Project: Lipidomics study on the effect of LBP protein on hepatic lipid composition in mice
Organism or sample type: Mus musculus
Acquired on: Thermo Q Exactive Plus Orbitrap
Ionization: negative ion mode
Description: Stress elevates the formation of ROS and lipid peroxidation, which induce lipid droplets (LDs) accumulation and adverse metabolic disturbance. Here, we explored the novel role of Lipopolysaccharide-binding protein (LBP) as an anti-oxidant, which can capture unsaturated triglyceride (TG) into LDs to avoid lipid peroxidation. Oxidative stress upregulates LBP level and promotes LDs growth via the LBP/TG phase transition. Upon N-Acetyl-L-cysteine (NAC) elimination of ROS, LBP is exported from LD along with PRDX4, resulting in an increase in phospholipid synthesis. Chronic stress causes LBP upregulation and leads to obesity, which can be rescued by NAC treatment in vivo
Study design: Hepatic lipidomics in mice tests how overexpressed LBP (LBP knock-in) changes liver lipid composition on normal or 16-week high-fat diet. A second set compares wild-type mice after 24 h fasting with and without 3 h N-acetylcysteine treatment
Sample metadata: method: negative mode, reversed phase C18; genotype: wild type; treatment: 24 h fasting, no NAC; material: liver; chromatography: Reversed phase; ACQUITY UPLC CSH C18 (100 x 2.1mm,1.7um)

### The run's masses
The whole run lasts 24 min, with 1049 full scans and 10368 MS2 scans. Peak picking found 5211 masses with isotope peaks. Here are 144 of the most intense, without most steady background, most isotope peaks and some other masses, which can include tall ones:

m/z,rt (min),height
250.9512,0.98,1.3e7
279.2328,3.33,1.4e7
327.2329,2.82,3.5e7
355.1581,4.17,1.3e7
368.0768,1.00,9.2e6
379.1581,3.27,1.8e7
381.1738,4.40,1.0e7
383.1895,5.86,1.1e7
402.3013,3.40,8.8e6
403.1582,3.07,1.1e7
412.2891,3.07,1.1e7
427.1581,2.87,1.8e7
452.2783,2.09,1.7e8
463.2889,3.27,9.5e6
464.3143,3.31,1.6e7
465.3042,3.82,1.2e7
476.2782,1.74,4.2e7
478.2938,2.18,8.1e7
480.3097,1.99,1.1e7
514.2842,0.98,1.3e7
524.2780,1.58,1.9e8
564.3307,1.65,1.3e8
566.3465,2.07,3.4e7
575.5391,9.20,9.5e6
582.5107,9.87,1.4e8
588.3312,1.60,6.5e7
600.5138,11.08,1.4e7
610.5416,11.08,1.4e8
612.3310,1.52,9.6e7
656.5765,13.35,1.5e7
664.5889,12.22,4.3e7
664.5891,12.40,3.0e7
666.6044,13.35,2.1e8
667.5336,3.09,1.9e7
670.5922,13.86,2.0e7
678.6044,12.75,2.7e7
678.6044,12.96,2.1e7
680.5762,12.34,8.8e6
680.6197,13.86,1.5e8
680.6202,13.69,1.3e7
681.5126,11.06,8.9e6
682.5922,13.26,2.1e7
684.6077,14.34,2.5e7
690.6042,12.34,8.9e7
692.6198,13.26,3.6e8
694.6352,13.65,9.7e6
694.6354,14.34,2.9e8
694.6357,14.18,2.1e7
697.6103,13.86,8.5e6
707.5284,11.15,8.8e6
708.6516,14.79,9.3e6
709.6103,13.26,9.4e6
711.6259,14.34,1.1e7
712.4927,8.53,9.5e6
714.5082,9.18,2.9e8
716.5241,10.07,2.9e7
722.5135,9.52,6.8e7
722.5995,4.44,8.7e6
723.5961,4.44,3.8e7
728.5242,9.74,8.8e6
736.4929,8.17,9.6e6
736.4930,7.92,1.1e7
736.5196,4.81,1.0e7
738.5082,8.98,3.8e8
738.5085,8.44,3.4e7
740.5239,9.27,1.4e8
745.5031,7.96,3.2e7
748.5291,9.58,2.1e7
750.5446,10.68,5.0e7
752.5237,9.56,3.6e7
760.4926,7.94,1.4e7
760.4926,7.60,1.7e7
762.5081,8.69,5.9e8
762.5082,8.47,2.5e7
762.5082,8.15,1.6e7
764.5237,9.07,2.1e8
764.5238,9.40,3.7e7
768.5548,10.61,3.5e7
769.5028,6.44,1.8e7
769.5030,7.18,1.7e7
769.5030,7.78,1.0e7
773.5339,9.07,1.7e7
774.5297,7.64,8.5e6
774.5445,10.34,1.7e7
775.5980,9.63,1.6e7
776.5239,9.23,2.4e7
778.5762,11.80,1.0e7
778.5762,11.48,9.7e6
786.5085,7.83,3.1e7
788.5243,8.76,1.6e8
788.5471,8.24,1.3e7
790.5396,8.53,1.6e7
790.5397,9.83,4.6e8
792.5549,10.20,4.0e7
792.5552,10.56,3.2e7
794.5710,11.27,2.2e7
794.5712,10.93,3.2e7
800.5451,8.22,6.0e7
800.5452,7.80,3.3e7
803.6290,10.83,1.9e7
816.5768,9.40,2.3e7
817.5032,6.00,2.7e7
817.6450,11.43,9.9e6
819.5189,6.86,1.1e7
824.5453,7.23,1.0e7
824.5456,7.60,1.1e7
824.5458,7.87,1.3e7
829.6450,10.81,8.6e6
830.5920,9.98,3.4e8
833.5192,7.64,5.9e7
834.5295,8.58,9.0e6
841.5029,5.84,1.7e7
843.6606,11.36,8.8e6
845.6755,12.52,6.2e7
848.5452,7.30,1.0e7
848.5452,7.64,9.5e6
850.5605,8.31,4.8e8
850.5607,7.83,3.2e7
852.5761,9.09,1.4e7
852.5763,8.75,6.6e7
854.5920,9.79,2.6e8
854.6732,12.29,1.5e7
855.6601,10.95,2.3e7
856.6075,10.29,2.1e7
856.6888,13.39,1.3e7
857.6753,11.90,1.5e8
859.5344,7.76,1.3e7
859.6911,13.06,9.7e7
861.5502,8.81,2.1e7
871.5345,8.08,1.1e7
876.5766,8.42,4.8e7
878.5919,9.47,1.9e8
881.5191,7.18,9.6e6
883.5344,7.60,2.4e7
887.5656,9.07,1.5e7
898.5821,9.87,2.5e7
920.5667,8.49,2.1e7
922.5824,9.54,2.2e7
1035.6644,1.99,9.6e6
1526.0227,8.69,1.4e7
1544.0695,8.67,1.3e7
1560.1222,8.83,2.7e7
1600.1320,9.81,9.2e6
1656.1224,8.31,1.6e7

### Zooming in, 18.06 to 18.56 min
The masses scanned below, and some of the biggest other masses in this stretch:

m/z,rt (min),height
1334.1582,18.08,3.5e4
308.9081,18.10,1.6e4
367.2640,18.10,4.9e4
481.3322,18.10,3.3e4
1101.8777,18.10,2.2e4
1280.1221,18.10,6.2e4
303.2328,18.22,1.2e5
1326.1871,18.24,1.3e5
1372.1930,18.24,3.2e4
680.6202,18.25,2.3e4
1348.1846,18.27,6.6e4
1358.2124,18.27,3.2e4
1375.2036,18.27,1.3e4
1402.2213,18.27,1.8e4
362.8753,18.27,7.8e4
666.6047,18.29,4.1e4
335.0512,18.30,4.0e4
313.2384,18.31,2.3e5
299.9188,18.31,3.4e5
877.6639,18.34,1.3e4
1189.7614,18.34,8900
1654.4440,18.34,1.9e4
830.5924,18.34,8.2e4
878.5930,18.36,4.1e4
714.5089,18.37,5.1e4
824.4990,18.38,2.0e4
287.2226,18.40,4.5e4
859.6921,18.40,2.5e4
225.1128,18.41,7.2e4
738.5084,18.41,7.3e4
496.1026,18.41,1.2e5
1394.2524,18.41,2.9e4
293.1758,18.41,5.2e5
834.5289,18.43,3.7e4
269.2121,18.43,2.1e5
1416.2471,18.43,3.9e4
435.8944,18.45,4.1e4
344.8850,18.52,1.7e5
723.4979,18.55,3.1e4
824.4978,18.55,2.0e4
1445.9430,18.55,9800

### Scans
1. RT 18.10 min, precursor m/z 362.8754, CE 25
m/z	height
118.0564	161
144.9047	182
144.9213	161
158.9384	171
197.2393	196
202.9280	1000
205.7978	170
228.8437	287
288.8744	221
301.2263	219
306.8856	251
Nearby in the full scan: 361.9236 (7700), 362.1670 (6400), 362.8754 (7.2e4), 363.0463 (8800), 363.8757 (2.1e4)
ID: Likely inorganic or metal-containing ion.

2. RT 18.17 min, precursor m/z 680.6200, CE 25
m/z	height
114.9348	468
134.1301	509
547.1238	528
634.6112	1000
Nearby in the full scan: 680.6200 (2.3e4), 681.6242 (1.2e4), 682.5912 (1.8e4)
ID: Composition C42H82NO5-; not identified further. Much of the strong signal is not assigned to this ion.

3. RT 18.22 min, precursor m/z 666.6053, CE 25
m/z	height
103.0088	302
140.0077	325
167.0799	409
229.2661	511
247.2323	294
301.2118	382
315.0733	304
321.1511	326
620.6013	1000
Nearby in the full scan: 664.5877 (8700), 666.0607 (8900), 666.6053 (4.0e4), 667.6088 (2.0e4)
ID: Ion formula probably C41H80NO5-.

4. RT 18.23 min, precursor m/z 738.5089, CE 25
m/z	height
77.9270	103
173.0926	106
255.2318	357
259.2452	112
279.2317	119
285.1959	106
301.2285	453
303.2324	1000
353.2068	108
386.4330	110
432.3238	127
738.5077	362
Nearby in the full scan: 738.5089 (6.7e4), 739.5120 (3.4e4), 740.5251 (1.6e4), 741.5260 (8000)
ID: C41H73NO8P-; most likely C41H74NO8P as [M-H]-. No structure assigned. Likely class: Glycerophospholipids. A better scan would help confirm this.
Assigned peaks: 738.5077 = C41H73NO8P- (precursor); 432.3238 = C23H47NO4P-; 303.2324 = C20H31O2-; 279.2317 = C18H31O2-; 255.2318 = C16H31O2-

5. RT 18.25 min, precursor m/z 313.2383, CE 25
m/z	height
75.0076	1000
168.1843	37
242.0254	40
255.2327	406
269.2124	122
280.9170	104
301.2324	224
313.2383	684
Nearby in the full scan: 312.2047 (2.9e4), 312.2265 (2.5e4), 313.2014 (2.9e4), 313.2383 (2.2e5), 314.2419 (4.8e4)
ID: C18H33O4-; most likely C18H34O4 as [M-H]-. No structure assigned.

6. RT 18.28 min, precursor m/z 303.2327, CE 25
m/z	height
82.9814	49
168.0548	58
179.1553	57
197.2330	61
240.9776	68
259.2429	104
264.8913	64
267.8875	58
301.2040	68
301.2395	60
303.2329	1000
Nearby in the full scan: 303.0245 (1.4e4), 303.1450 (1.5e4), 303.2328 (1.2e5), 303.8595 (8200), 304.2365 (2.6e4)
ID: Composition C20H31O2-; not identified further. A better scan would help confirm this.

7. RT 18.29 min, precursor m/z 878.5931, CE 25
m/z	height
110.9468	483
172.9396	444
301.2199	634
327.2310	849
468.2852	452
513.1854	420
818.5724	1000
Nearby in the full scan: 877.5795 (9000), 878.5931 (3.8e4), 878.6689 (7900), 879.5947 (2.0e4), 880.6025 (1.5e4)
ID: Ion formula probably C49H85NO10P-. A better scan would help confirm this.

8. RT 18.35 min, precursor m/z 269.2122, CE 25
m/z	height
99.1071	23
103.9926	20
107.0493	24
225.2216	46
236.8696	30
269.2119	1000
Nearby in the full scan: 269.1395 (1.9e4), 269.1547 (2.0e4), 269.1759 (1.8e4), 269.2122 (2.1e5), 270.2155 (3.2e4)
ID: Composition C16H29O3-; not identified further.

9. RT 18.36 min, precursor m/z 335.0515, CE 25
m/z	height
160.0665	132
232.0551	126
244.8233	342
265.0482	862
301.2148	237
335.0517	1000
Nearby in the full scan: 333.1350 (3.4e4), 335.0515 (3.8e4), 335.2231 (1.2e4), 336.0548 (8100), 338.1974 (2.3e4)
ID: Bisphenol AF, Oc1ccc(C(c2ccc(O)cc2)(C(F)(F)F)C(F)(F)F)cc1 or a close isomer (C15H10F6O2, [M-H]-). Likely class: Benzene and substituted derivatives.
Chance of each structure for C15H10F6O2 [M-H]-: Bisphenol AF, Oc1ccc(C(c2ccc(O)cc2)(C(F)(F)F)C(F)(F)F)cc1: 46%; not listed: 54%
Assigned peaks: 335.0517 = C15H9F6O2- (precursor); 265.0482 = C14H8F3O2-

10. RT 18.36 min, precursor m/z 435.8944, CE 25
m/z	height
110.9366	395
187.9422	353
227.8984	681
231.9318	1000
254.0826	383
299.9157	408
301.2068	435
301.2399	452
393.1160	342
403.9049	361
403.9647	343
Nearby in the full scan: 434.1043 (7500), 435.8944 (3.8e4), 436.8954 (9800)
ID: Likely inorganic or metal-containing ion.

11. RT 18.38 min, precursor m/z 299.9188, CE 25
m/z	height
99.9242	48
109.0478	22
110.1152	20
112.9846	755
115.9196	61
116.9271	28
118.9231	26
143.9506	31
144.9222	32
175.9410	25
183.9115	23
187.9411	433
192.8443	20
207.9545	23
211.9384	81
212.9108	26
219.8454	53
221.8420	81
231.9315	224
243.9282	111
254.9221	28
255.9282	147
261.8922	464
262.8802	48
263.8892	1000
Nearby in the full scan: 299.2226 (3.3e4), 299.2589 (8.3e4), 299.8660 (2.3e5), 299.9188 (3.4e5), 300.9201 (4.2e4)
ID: Likely inorganic or metal-containing ion.

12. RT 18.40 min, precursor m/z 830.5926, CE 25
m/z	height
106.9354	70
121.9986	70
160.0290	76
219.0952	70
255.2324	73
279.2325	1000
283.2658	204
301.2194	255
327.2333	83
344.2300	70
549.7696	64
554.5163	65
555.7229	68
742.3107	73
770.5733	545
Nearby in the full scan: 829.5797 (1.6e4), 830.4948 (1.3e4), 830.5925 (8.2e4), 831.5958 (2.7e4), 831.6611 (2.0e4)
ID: C45H85NO10P-; most likely C44H84NO8P as [M+HCOO]-. No structure assigned.

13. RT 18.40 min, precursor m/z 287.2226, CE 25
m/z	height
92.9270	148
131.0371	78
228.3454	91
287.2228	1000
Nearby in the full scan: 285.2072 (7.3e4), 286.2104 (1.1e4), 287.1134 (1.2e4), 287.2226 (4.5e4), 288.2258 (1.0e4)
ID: Ion formula probably C16H31O4-. Another ion of the same compound would help confirm this.

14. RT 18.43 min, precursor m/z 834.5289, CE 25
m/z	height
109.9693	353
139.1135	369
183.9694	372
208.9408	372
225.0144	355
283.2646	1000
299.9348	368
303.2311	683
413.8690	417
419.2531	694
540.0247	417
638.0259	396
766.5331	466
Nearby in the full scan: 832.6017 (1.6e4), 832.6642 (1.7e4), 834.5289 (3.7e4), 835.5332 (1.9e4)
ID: Ion formula probably C46H77NO10P-.

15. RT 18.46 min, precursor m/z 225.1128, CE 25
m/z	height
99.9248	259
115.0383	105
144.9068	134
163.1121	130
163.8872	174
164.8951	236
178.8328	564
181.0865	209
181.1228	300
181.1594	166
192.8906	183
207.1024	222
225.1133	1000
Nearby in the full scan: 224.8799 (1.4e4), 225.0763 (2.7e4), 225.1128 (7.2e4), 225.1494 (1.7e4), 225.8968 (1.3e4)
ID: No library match. No confident formula. Neutral losses: H2O to 207.1024, CO2 to 181.1228. The spectrum may be mixed.

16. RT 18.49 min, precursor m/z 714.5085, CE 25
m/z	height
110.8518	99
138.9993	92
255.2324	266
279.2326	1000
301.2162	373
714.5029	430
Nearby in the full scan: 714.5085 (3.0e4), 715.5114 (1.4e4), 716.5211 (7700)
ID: C39H73NO8P-; most likely C39H74NO8P as [M-H]-. No structure assigned.
Assigned peaks: 714.5029 = C39H73NO8P- (precursor); 301.2162 = C20H29O2-; 279.2326 = C18H31O2-; 255.2324 = C16H31O2-

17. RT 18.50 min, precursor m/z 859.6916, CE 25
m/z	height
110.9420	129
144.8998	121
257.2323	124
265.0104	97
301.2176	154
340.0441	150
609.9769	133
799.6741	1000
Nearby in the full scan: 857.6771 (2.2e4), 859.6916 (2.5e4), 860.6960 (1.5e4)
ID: Ion formula probably C48H96N2O8P-.

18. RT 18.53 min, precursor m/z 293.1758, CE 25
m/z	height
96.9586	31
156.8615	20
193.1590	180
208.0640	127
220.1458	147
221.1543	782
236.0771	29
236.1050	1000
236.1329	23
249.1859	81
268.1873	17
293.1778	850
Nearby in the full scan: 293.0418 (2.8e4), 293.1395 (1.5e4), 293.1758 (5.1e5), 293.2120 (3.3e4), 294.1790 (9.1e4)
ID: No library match. Tentative formulas, best first: C17H25O4-, score 0.91. If C17H25O4-: fragment formulas: 249.1859 C16H25O2-, 221.1543 C14H21O2-, 193.1590 C13H21O-.

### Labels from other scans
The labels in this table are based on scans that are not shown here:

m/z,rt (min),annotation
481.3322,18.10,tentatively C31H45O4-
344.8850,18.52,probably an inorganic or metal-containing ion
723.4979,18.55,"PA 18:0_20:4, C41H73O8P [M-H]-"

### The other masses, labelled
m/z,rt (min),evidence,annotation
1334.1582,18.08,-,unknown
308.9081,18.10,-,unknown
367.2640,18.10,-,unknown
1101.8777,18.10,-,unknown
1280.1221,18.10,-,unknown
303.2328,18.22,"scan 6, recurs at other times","probably C20H31O2- (perhaps background, or a peak's tail)"
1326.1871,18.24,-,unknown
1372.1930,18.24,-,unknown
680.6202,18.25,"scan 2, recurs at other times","probably C42H82NO5- (the spectrum may be mixed) (perhaps background, or a peak's tail)"
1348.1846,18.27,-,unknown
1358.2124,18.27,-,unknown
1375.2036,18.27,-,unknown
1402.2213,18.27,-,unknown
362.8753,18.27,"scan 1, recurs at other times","probably an inorganic or metal-containing ion (perhaps background, or a peak's tail)"
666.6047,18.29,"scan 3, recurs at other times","tentatively C41H80NO5- (perhaps background, or a peak's tail)"
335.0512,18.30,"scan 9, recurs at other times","Bisphenol AF or an isomer, C15H10F6O2 [M-H]-, usually a lab contaminant (perhaps background, or a peak's tail)"
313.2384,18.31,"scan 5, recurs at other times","probably C18H34O4 [M-H]- (perhaps background, or a peak's tail)"
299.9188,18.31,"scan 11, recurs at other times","probably an inorganic or metal-containing ion (perhaps background, or a peak's tail)"
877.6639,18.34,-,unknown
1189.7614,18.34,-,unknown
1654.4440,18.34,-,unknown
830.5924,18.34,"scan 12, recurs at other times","probably C44H84NO8P [M+HCOO]- (perhaps background, or a peak's tail)"
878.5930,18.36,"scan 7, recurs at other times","tentatively C49H85NO10P- (perhaps background, or a peak's tail)"
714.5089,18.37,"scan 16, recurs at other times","probably C39H74NO8P [M-H]- (perhaps background, or a peak's tail)"
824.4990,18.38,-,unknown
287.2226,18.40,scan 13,tentatively C16H31O4-
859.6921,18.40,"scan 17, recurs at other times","tentatively C48H96N2O8P- (perhaps background, or a peak's tail)"
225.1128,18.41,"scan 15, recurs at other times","unknown (perhaps background, or a peak's tail)"
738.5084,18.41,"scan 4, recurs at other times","probably C41H74NO8P [M-H]- (perhaps background, or a peak's tail)"
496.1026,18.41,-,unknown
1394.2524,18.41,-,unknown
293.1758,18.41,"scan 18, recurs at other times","unknown (perhaps background, or a peak's tail)"
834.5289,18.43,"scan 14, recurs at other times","tentatively C46H77NO10P- (perhaps background, or a peak's tail)"
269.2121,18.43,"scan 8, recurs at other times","probably C16H29O3- (perhaps background, or a peak's tail)"
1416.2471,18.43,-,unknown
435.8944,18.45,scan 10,probably an inorganic or metal-containing ion
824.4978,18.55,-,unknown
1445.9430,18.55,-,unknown